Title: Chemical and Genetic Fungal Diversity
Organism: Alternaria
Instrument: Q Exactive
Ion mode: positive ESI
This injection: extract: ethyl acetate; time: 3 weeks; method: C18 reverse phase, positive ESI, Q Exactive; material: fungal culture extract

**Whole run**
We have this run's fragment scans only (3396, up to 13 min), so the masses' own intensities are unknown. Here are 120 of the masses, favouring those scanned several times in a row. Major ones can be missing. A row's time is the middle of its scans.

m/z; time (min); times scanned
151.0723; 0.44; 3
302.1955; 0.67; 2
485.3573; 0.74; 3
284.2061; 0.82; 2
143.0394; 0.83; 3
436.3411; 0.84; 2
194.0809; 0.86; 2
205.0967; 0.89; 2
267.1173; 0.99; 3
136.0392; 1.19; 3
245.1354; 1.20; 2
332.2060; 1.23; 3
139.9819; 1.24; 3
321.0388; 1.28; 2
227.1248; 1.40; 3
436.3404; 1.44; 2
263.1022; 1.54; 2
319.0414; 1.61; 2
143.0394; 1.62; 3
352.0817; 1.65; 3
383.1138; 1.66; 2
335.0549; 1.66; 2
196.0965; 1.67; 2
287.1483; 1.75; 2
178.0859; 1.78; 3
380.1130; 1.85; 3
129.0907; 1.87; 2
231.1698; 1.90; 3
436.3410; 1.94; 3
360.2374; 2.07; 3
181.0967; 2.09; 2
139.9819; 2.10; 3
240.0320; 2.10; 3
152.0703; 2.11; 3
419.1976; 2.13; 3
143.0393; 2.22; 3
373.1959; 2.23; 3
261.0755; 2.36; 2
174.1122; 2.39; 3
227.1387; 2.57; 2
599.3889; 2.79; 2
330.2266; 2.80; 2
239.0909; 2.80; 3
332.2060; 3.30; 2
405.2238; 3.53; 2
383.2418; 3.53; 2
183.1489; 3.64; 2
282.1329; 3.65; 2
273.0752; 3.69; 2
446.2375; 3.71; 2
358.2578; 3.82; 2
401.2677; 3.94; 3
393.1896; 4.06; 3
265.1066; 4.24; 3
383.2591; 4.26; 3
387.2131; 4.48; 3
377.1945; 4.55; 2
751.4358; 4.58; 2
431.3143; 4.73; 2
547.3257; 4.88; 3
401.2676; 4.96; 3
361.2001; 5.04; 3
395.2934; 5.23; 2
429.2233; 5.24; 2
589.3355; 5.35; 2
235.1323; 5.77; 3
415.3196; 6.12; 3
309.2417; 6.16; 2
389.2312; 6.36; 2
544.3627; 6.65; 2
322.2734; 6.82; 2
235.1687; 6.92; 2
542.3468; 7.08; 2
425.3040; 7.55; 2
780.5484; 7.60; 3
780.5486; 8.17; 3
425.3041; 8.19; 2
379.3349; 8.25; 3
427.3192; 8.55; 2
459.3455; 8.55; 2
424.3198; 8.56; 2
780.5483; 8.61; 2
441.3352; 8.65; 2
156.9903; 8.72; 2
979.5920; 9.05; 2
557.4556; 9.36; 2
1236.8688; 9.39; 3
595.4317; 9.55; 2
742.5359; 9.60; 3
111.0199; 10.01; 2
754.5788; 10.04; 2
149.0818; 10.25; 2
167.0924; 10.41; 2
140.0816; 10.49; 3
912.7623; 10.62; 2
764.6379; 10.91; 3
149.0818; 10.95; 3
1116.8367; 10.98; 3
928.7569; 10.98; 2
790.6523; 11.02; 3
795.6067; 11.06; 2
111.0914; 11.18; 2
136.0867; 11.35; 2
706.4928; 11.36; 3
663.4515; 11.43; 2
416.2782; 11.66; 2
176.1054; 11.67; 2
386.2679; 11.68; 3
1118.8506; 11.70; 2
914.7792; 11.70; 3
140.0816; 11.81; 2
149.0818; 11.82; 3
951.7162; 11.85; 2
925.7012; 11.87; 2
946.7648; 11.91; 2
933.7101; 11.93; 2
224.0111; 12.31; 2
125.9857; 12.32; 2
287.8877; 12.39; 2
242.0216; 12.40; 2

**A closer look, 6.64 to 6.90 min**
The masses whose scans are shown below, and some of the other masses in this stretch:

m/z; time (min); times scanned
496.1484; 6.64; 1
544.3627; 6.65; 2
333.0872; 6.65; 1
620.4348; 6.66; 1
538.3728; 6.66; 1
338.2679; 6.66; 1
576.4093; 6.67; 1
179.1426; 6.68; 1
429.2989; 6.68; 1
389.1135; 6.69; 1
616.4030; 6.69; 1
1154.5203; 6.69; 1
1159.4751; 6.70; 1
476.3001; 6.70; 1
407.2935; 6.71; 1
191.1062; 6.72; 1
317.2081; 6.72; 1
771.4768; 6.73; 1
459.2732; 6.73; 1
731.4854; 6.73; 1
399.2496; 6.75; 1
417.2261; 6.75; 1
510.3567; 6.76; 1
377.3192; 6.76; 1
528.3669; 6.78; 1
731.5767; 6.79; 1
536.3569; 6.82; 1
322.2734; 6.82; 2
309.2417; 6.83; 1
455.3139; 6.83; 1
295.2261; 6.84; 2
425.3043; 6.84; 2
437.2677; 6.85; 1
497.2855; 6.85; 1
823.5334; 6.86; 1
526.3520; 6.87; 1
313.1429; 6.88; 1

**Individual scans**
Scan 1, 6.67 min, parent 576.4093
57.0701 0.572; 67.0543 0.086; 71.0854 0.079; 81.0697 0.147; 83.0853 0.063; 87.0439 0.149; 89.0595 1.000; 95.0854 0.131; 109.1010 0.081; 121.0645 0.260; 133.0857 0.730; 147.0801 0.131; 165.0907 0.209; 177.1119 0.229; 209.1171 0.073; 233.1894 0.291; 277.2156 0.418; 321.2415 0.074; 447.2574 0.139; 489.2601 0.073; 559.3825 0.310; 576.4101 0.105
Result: [M+NH4]+ of C30H54O9; best candidate, uncertain: Anapoe-X-114, CC(C)(C)CC(C)(C)c1ccc(OCCOCCOCCOCCOCCOCCOCCOCCO)cc1.
Peak assignments:
  576.4101: C30H58NO9+ (precursor)
  559.3825: C30H55O9+ (NH3 lost)
  447.2574: C22H39O9+ (C8H19N lost)
  277.2156: C18H29O2+
  233.1894: C16H25O+
  209.1171: C12H17O3+
  177.1119: C8H17O4+
  165.0907: C10H13O2+
  147.0801: C10H11O+
  121.0645: C8H9O+
  109.1010: C8H13+
  95.0854: C7H11+
  89.0595: C4H9O2+
  87.0439: C4H7O2+
  83.0853: C6H11+
  81.0697: C6H9+
  71.0854: C5H11+
  67.0543: C5H7+
  57.0701: C4H9+
Structure candidates for C30H54O9 [M+NH4]+, most likely first:
  0.52 Anapoe-X-114, CC(C)(C)CC(C)(C)c1ccc(OCCOCCOCCOCCOCCOCCOCCOCCO)cc1
  0.11 CCCCCCCCc1ccc(OCCOCCOCCOCCOCCOCCOCCOCCO)cc1
  0.37 none of these

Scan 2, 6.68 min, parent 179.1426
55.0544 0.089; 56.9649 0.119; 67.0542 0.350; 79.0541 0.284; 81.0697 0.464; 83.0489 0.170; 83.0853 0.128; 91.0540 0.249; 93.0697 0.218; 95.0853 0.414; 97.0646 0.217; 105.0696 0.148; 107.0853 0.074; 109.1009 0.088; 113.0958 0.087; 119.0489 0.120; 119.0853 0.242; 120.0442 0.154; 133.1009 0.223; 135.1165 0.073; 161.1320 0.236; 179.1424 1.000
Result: Ion formula C12H19O+; adduct and structure open.
Peak assignments:
  179.1424: C12H19O+ (precursor)
  161.1320: C12H17+ (H2O lost)
  135.1165: C10H15+ (C2H4O lost)
  119.0853: C9H11+ (C3H8O lost)
  113.0958: C7H13O+ (C5H6 lost)
  109.1009: C8H13+ (C4H6O lost)
  107.0853: C8H11+ (C4H8O lost)
  105.0696: C8H9+ (C4H10O lost)
  97.0646: C6H9O+ (C6H10 lost)
  95.0853: C7H11+ (C5H8O lost)
  93.0697: C7H9+ (C5H10O lost)
  91.0540: C7H7+ (C5H12O lost)
  83.0853: C6H11+ (C6H8O lost)
  83.0489: C5H7O+ (C7H12 lost)
  81.0697: C6H9+ (C6H10O lost)
  79.0541: C6H7+ (C6H12O lost)
  67.0542: C5H7+ (C7H12O lost)
  55.0544: C4H7+ (C8H12O lost)

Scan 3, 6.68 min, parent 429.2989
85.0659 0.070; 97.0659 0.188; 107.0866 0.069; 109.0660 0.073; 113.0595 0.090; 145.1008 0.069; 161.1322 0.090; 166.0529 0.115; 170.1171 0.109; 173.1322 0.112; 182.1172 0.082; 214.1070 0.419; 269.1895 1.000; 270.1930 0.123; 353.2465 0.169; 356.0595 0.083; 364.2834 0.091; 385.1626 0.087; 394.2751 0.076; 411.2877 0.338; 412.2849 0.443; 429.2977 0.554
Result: Likely formula C27H40O4 ([M+H]+, ion C27H41O4+). A better scan would help confirm this.
Peak assignments:
  429.2977: C27H41O4+ (precursor)
  411.2877: C27H39O3+ (H2O lost)
  353.2465: C24H33O2+ (C3H8O2 lost)
  269.1895: C19H25O+ (C8H16O3 lost)
  173.1322: C13H17+
  161.1322: C12H17+
  145.1008: C11H13+
  113.0595: C6H9O2+

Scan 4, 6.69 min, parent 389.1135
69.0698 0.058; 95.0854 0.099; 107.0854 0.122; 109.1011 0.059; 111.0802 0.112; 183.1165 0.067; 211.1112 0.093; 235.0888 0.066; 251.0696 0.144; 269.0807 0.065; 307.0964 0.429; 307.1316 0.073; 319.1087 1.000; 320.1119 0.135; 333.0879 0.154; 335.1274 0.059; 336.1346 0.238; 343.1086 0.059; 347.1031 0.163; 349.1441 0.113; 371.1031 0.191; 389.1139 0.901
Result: Likely formula C21H21ClO5 ([M+H]+, ion C21H22ClO5+).
Peak assignments:
  389.1139: C21H22ClO5+ (precursor)
  371.1031: C21H20ClO4+ (H2O lost)
  347.1031: C19H20ClO4+ (C2H2O lost)
  343.1086: C20H20ClO3+ (CH2O2 lost)
  336.1346: C21H20O4+•
  335.1274: C21H19O4+
  333.0879: C18H18ClO4+ (C3H4O lost)
  319.1087: C18H20ClO3+ (C3H2O2 lost)
  307.1316: C20H19O3+ (CH3ClO2 lost)
  307.0964: C19H15O4+
  269.0807: C16H13O4+ (C5H9ClO lost)
  251.0696: C16H11O3+ (C5H11ClO2 lost)
  235.0888: C14H16ClO+ (C7H6O4 lost)
  211.1112: C15H15O+ (C6H7ClO4 lost)
  183.1165: C14H15+
  111.0802: C7H11O+
  109.1011: C8H13+
  107.0854: C8H11+
  95.0854: C7H11+
  69.0698: C5H9+

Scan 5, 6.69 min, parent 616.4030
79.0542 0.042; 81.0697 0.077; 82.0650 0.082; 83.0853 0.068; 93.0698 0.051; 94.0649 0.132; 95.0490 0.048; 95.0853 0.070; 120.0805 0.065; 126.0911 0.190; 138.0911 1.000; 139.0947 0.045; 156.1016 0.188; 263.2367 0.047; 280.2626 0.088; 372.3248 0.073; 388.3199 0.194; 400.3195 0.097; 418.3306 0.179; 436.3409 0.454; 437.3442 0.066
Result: Likely formula C32H57NO10 ([M+H]+, ion C32H58NO10+).
Peak assignments:
  436.3409: C26H46NO4+ (C6H12O6 lost)
  418.3306: C26H44NO3+ (C6H14O7 lost)
  388.3199: C25H42NO2+
  372.3248: C25H42NO+
  280.2626: C18H34NO+
  263.2367: C18H31O+
  156.1016: C8H14NO2+
  138.0911: C8H12NO+
  126.0911: C7H12NO+
  120.0805: C8H10N+
  95.0853: C7H11+
  95.0490: C6H7O+
  94.0649: C6H8N+
  93.0698: C7H9+
  83.0853: C6H11+
  82.0650: C5H8N+
  81.0697: C6H9+
  79.0542: C6H7+

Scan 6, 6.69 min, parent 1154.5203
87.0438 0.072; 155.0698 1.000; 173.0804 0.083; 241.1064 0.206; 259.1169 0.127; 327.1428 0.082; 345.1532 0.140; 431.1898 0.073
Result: Likely formula C52H80O27 ([M+NH4]+, ion C52H84NO27+).
Peak assignments:
  431.1898: C20H31O10+
  345.1532: C16H25O8+
  327.1428: C16H23O7+
  259.1169: C12H19O6+
  241.1064: C12H17O5+
  173.0804: C8H13O4+
  155.0698: C8H11O3+
  87.0438: C4H7O2+
Structure candidates for C52H80O27 [M+NH4]+, most likely first:
  0.19 CC(O)CC(=O)OC(C)CC(=O)OC(C)CC(=O)OC(C)CC(=O)OC(C)CC(=O)OC(C)CC(=O)OC(C)CC(=O)OC(C)CC(=O)OC(C)CC(=O)OC(C)CC(=O)OC(C)CC(=O)OC(C)CC(=O)OC(C)CC(=O)O (in silico)
  0.81 none of these

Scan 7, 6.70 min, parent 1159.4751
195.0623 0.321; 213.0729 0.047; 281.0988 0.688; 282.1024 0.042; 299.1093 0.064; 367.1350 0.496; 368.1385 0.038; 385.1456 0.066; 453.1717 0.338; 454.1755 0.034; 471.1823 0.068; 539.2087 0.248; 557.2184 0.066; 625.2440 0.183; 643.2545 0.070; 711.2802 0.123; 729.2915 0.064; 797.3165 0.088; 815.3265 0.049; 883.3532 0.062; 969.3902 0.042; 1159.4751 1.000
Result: Appears at about the same time as scan 6, and together they fit one molecule, C52H80O27, as [M+NH4]+ there and [M+Na]+ here. The ion is then C52H80NaO27+.
Peak assignments:
  1159.4751: C52H80NaO27+ (precursor)
  969.3902: C44H66NaO22+ (C8H14O5 lost)
  883.3532: C40H60NaO20+
  815.3265: C36H56NaO19+
  797.3165: C36H54NaO18+
  729.2915: C32H50NaO17+
  711.2802: C32H48NaO16+
  643.2545: C28H44NaO15+
  471.1823: C20H32NaO11+
  453.1717: C20H30NaO10+
  385.1456: C16H26NaO9+
  367.1350: C16H24NaO8+
  299.1093: C12H20NaO7+
  281.0988: C12H18NaO6+
  213.0729: C8H14NaO5+
  195.0623: C8H12NaO4+
Structure candidates for C52H80O27 [M+Na]+, most likely first:
  0.18 CC(O)CC(=O)OC(C)CC(=O)OC(C)CC(=O)OC(C)CC(=O)OC(C)CC(=O)OC(C)CC(=O)OC(C)CC(=O)OC(C)CC(=O)OC(C)CC(=O)OC(C)CC(=O)OC(C)CC(=O)OC(C)CC(=O)OC(C)CC(=O)O (in silico)
  0.82 none of these

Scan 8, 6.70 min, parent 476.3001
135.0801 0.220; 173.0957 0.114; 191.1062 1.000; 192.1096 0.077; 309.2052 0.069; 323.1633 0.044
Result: Likely CCCCOCCOCC(O)COc1ccc(C(C)(C)c2ccc(OCC3CO3)cc2)cc1 (C27H38O6, [M+NH4]+). Likely class: Benzene and substituted derivatives.
Peak assignments:
  309.2052: C18H29O4+ (piece *C(C)(C)c1ccc(OCC(O)COCCOCCCC)cc1)
  191.1062: C12H15O2+ (piece *C(C)(C)c1ccc(OCC2CO2)cc1)
  173.0957: C12H13O+
  135.0801: C9H11O+
Structure candidates for C27H38O6 [M+NH4]+, most likely first:
  0.78 CCCCOCCOCC(O)COc1ccc(C(C)(C)c2ccc(OCC3CO3)cc2)cc1
  0.22 none of these

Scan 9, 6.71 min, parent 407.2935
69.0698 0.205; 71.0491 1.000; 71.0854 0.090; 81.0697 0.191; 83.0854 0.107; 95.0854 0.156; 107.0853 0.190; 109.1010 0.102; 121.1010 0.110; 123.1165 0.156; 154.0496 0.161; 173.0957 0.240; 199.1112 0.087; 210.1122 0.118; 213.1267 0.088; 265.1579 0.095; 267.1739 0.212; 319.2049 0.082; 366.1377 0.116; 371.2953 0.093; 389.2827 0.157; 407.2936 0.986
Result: Precursor ion composition C28H39O2+; no structure assigned.
Peak assignments:
  407.2936: C28H39O2+ (precursor)
  389.2827: C28H37O+ (H2O lost)
  319.2049: C23H27O+ (C5H12O lost)
  267.1739: C19H23O+ (C9H16O lost)
  265.1579: C19H21O+ (C9H18O lost)
  213.1267: C15H17O+ (C13H22O lost)
  199.1112: C14H15O+
  173.0957: C12H13O+
  123.1165: C9H15+
  109.1010: C8H13+
  107.0853: C8H11+
  95.0854: C7H11+
  83.0854: C6H11+
  81.0697: C6H9+
  71.0854: C5H11+
  71.0491: C4H7O+
  69.0698: C5H9+

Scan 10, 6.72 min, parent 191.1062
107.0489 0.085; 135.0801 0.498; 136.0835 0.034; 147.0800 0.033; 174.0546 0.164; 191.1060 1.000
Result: Ion formula C12H15O2+; adduct and structure open.
Peak assignments:
  191.1060: C12H15O2+ (precursor)
  147.0800: C10H11O+ (C2H4O lost)
  135.0801: C9H11O+ (C3H4O lost)
  107.0489: C7H7O+ (C5H8O lost)

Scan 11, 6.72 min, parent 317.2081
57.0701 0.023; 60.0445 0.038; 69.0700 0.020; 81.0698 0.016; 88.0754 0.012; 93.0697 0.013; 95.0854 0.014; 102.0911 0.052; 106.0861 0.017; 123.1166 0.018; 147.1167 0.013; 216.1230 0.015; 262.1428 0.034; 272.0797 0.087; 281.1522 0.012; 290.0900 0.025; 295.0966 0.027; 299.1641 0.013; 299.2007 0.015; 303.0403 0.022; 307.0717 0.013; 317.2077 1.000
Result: Likely formula C18H30O3 ([M+Na]+, ion C18H30NaO3+).

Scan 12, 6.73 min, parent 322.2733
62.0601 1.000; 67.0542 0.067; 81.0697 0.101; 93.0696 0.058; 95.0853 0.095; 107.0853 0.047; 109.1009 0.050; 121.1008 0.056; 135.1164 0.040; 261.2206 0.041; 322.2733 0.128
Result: Tentatively the lipid NAE 18:3 (C20H35NO2, [M+H]+).
Peak assignments:
  322.2733: C20H36NO2+ (precursor)
  261.2206: C18H29O+ (C2H7NO lost)
  135.1164: C10H15+ (C10H21NO2 lost)
  109.1009: C8H13+
  107.0853: C8H11+
  95.0853: C7H11+
  93.0696: C7H9+
  81.0697: C6H9+
  67.0542: C5H7+
  62.0601: C2H8NO+

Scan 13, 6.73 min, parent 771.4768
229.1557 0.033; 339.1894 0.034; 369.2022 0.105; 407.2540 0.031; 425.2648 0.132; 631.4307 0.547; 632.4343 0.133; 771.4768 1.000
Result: Best ion formula, uncertain: C46H68NaO8+. A better scan would help confirm this.
Peak assignments:
  771.4768: C46H68NaO8+ (precursor)
  631.4307: C39H60NaO5+ (C7H8O3 lost)
  425.2648: C25H38NaO4+
  407.2540: C25H36NaO3+
  369.2022: C21H30NaO4+
  229.1557: C14H22NaO+

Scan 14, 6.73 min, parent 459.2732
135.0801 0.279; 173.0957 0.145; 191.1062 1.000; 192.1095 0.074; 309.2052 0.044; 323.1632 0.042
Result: Comes out with scan 8, and together they fit one molecule, C27H38O6, as [M+NH4]+ there and [M+H]+ here. Likely CCCCOCCOCC(O)COc1ccc(C(C)(C)c2ccc(OCC3CO3)cc2)cc1 (C27H38O6, [M+H]+). Likely class: Benzene and substituted derivatives.
Peak assignments:
  309.2052: C18H29O4+ (piece *C(C)(C)c1ccc(OCC(O)COCCOCCCC)cc1)
  191.1062: C12H15O2+ (piece *C(C)(C)c1ccc(OCC2CO2)cc1)
  173.0957: C12H13O+
  135.0801: C9H11O+
Structure candidates for C27H38O6 [M+H]+, most likely first:
  0.71 CCCCOCCOCC(O)COc1ccc(C(C)(C)c2ccc(OCC3CO3)cc2)cc1
  0.29 none of these

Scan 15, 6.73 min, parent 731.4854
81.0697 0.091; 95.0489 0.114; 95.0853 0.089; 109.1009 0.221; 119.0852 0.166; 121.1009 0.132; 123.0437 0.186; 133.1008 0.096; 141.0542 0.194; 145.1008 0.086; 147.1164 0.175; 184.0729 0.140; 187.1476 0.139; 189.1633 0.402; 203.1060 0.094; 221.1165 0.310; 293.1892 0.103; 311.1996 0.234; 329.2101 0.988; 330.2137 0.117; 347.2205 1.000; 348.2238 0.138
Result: By mass alone: 147.1164 C11H15+, 145.1008 C11H13+, 141.0542 C7H9O3+, 123.0437 C7H7O2+, 119.0852 C9H11+, 109.1009 C8H13+, 95.0853 C7H11+, 95.0489 C6H7O+, 81.0697 C6H9+.

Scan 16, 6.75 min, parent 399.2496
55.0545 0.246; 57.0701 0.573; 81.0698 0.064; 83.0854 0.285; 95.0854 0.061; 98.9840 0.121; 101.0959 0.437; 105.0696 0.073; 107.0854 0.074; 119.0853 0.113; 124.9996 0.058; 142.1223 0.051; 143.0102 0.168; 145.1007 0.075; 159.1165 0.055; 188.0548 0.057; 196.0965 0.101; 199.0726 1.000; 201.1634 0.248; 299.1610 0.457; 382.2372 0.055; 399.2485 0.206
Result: C18H39O7P, seen as [M+H]+; assigned to Tri(butoxyethyl)phosphate, CCCCOCCOP(=O)(OCCOCCCC)OCCOCCCC. Likely class: Organic phosphoric acids and derivatives.
Peak assignments:
  399.2485: C18H40O7P+ (precursor)
  299.1610: C12H28O6P+ (piece *OP(=O)(OCCOCCCC)OCCOCCCC)
  201.1634: C15H21+
  199.0726: C6H16O5P+
  159.1165: C12H15+
  145.1007: C11H13+
  143.0102: C2H8O5P+
  124.9996: C2H6O4P+
  119.0853: C9H11+
  107.0854: C8H11+
  105.0696: C8H9+
  101.0959: C6H13O+ (piece *CCOCCCC)
  98.9840: H4O4P+
  95.0854: C7H11+
  83.0854: C6H11+
  81.0698: C6H9+
  57.0701: C4H9+ (piece *CCCC)
  55.0545: C4H7+
Structure candidates for C18H39O7P [M+H]+, most likely first:
  0.93 Tri(butoxyethyl)phosphate, CCCCOCCOP(=O)(OCCOCCCC)OCCOCCCC
  0.07 none of these

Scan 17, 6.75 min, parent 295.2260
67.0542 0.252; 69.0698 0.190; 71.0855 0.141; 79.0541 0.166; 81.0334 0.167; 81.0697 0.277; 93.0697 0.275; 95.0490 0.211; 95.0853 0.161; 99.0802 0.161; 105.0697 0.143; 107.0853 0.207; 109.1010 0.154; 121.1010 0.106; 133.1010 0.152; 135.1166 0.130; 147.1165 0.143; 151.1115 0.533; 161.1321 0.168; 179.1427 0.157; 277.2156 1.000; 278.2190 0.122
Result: Tentatively the lipid FA 18:3;O (C18H30O3, [M+H]+).
Peak assignments:
  277.2156: C18H29O2+ (H2O lost)
  179.1427: C12H19O+ (C6H12O2 lost)
  161.1321: C12H17+ (C6H14O3 lost)
  151.1115: C10H15O+ (C8H16O2 lost)
  147.1165: C11H15+ (C7H16O3 lost)
  135.1166: C10H15+ (C8H16O3 lost)
  109.1010: C8H13+ (C10H18O3 lost)
  107.0853: C8H11+ (C10H20O3 lost)
  105.0697: C8H9+ (C10H22O3 lost)
  99.0802: C6H11O+ (C12H20O2 lost)
  95.0853: C7H11+
  95.0490: C6H7O+
  93.0697: C7H9+
  81.0697: C6H9+
  81.0334: C5H5O+
  79.0541: C6H7+
  71.0855: C5H11+
  69.0698: C5H9+
  67.0542: C5H7+

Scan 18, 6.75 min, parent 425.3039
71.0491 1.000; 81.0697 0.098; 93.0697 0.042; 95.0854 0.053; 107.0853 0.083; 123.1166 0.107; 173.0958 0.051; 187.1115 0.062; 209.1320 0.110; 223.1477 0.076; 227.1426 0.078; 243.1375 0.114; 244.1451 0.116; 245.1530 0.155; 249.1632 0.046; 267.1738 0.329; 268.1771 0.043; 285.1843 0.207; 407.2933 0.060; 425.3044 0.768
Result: Ion formula C28H41O3+; adduct and structure open.
Peak assignments:
  425.3044: C28H41O3+ (precursor)
  407.2933: C28H39O2+ (H2O lost)
  285.1843: C19H25O2+ (C9H16O lost)
  267.1738: C19H23O+ (C9H18O2 lost)
  249.1632: C19H21+ (C9H20O3 lost)
  245.1530: C16H21O2+ (C12H20O lost)
  244.1451: C16H20O2+•
  243.1375: C16H19O2+ (C12H22O lost)
  227.1426: C16H19O+ (C12H22O2 lost)
  223.1477: C17H19+
  209.1320: C16H17+
  187.1115: C13H15O+
  173.0958: C12H13O+
  123.1166: C9H15+
  107.0853: C8H11+
  95.0854: C7H11+
  93.0697: C7H9+
  81.0697: C6H9+
  71.0491: C4H7O+

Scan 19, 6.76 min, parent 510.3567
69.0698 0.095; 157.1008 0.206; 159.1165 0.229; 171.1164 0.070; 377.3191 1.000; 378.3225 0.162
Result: Best ion formula, uncertain: C32H48NO4+.
Peak assignments:
  377.3191: C28H41+ (C4H7NO4 lost)
  171.1164: C13H15+
  159.1165: C12H15+
  157.1008: C12H13+
  69.0698: C5H9+

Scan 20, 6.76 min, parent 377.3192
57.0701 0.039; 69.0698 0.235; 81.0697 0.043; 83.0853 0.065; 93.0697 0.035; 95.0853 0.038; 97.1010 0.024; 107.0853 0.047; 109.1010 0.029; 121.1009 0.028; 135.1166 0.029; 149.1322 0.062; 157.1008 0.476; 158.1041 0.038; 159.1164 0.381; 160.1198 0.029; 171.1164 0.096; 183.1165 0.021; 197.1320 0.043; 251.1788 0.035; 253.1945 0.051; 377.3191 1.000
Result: Ion formula C28H41+; adduct and structure open.
Peak assignments:
  377.3191: C28H41+ (precursor)
  253.1945: C19H25+ (C9H16 lost)
  251.1788: C19H23+ (C9H18 lost)
  197.1320: C15H17+ (C13H24 lost)
  183.1165: C14H15+ (C14H26 lost)
  171.1164: C13H15+
  159.1164: C12H15+
  157.1008: C12H13+
  149.1322: C11H17+
  135.1166: C10H15+
  109.1010: C8H13+
  107.0853: C8H11+
  97.1010: C7H13+
  95.0853: C7H11+
  93.0697: C7H9+
  83.0853: C6H11+
  81.0697: C6H9+
  69.0698: C5H9+
  57.0701: C4H9+
Structure candidates for C28H44O2 [M+H-2H2O]+, most likely first:
  0.06 CC1=C(C=CC2=CCCC3(C)C2CCC3C(C)C=CC(C)C(C)C)CC(O)CC1O
  0.05 CC(C)C(C)C=CC(C)C1CCC2C3=C(CCC21C)C1(C)CCC(O)CC1(O)C=C3 (in silico)
  0.89 none of these

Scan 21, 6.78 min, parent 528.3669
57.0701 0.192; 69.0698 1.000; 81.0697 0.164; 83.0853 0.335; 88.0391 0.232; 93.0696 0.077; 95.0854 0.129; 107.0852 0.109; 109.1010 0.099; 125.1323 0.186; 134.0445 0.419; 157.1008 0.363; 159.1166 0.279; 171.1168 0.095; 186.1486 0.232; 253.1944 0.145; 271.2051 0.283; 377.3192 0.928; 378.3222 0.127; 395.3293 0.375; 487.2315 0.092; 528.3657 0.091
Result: Best ion formula, uncertain: C32H50NO5+. This ion alone may not settle the call.
Peak assignments:
  528.3657: C32H50NO5+ (precursor)
  395.3293: C28H43O+ (C4H7NO4 lost)
  377.3192: C28H41+ (C4H9NO5 lost)
  271.2051: C19H27O+
  253.1944: C19H25+
  186.1486: C10H20NO2+
  171.1168: C13H15+
  159.1166: C12H15+
  157.1008: C12H13+
  134.0445: C4H8NO4+
  125.1323: C9H17+
  109.1010: C8H13+
  107.0852: C8H11+
  95.0854: C7H11+
  93.0696: C7H9+
  88.0391: C3H6NO2+
  83.0853: C6H11+
  81.0697: C6H9+
  69.0698: C5H9+
  57.0701: C4H9+

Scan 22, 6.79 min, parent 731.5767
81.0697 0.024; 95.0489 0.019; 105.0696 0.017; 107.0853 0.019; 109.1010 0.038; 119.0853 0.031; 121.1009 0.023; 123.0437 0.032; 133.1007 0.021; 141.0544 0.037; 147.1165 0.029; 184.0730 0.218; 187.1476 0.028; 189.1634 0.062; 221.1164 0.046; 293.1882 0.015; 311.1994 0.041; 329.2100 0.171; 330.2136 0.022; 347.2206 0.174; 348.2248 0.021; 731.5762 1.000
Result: By mass alone: 147.1165 C11H15+, 141.0544 C7H9O3+, 123.0437 C7H7O2+, 119.0853 C9H11+, 109.1010 C8H13+, 107.0853 C8H11+, 105.0696 C8H9+, 95.0489 C6H7O+, 81.0697 C6H9+.

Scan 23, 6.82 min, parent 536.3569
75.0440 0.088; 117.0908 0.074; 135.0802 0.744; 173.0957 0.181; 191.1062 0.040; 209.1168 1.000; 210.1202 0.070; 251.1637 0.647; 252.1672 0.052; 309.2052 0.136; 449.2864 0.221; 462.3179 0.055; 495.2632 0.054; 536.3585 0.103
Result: Likely formula C30H46O7 ([M+NH4]+, ion C30H50NO7+). Likely class: Benzene and substituted derivatives.
Peak assignments:
  536.3585: C30H50NO7+ (precursor)
  309.2052: C18H29O4+
  251.1637: C15H23O3+
  209.1168: C12H17O3+
  191.1062: C12H15O2+
  173.0957: C12H13O+
  135.0802: C9H11O+
  117.0908: C6H13O2+
  75.0440: C3H7O2+

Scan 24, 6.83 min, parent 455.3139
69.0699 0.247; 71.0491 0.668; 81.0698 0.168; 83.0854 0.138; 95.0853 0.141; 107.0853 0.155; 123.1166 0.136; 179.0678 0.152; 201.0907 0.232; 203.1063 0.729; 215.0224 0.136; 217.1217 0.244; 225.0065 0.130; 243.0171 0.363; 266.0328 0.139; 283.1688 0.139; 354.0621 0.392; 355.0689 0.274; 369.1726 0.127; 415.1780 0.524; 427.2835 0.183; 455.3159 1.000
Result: Ion formula C29H43O4+; adduct and structure open. A better scan would help confirm this.
Peak assignments:
  455.3159: C29H43O4+ (precursor)
  427.2835: C27H39O4+ (C2H4 lost)
  283.1688: C19H23O2+ (C10H20O2 lost)
  217.1217: C14H17O2+
  203.1063: C13H15O2+
  201.0907: C13H13O2+
  123.1166: C9H15+
  107.0853: C8H11+
  95.0853: C7H11+
  83.0854: C6H11+
  81.0698: C6H9+
  71.0491: C4H7O+
  69.0699: C5H9+

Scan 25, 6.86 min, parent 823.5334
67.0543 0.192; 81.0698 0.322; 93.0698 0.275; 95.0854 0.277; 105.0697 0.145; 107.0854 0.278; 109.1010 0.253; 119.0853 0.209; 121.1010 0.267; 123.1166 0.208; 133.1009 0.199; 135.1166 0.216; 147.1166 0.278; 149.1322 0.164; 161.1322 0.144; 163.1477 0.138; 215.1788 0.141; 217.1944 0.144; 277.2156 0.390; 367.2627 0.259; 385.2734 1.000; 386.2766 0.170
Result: By mass alone: 163.1477 C12H19+, 161.1322 C12H17+, 149.1322 C11H17+, 147.1166 C11H15+, 135.1166 C10H15+, 123.1166 C9H15+, 119.0853 C9H11+, 109.1010 C8H13+, 107.0854 C8H11+, 105.0697 C8H9+, 95.0854 C7H11+, 93.0698 C7H9+, 81.0698 C6H9+, 67.0543 C5H7+.

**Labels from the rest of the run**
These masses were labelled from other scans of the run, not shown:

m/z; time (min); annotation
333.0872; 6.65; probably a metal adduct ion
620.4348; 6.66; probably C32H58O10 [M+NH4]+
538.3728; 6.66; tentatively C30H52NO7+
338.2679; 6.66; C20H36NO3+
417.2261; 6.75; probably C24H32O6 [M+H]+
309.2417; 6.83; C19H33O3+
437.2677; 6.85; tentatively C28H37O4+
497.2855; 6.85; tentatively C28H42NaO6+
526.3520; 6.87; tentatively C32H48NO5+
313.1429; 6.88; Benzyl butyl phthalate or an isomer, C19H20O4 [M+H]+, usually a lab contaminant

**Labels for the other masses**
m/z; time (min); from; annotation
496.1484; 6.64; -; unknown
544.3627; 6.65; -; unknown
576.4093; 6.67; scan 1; tentatively Anapoe-X-114, C30H54O9 [M+NH4]+, usually a lab contaminant
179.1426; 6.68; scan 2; C12H19O+
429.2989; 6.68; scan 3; probably C27H40O4 [M+H]+
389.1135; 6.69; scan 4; probably C21H21ClO5 [M+H]+
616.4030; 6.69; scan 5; probably C32H57NO10 [M+H]+
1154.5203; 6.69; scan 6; probably C52H80O27 [M+NH4]+
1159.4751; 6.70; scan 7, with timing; probably [M+Na]+ of the molecule that gives 1154.5203 (C52H80O27)
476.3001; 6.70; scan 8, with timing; probably [M+NH4]+ of the molecule that gives 459.2732 (C27H38O6), usually a lab contaminant
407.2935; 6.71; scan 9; C28H39O2+
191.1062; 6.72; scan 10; C12H15O2+
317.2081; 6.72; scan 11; probably C18H30O3 [M+Na]+
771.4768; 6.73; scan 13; tentatively C46H68NaO8+
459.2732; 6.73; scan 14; likely CCCCOCCOCC(O)COc1ccc(C(C)(C)c2ccc(OCC3CO3)cc2)cc1, C27H38O6 [M+H]+, usually a lab contaminant
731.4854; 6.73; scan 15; unknown
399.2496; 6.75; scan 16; Tri(butoxyethyl)phosphate, C18H39O7P [M+H]+, usually a lab contaminant
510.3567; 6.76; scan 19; tentatively C32H48NO4+
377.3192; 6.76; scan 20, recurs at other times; C28H41+ (perhaps background, or a peak's tail)
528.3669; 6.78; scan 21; tentatively C32H50NO5+
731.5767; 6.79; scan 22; unknown
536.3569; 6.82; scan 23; probably C30H46O7 [M+NH4]+
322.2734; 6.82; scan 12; tentatively NAE 18:3, C20H35NO2 [M+H]+
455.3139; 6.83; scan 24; probably C29H43O4+
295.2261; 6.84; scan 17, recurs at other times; tentatively FA 18:3;O, C18H30O3 [M+H]+ (perhaps background, or a peak's tail)
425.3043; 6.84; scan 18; C28H41O3+
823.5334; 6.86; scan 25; unknown

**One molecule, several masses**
- At 6.69 min, 2 masses probably come from one molecule, C52H80O27: 1154.5203 [M+NH4]+ and 1159.4751 [M+Na]+.
- At 6.73 min, 2 masses probably come from one molecule, likely CCCCOCCOCC(O)COc1ccc(C(C)(C)c2ccc(OCC3CO3)cc2)cc1 (C27H38O6), usually a lab contaminant: 459.2732 [M+H]+ and 476.3001 [M+NH4]+.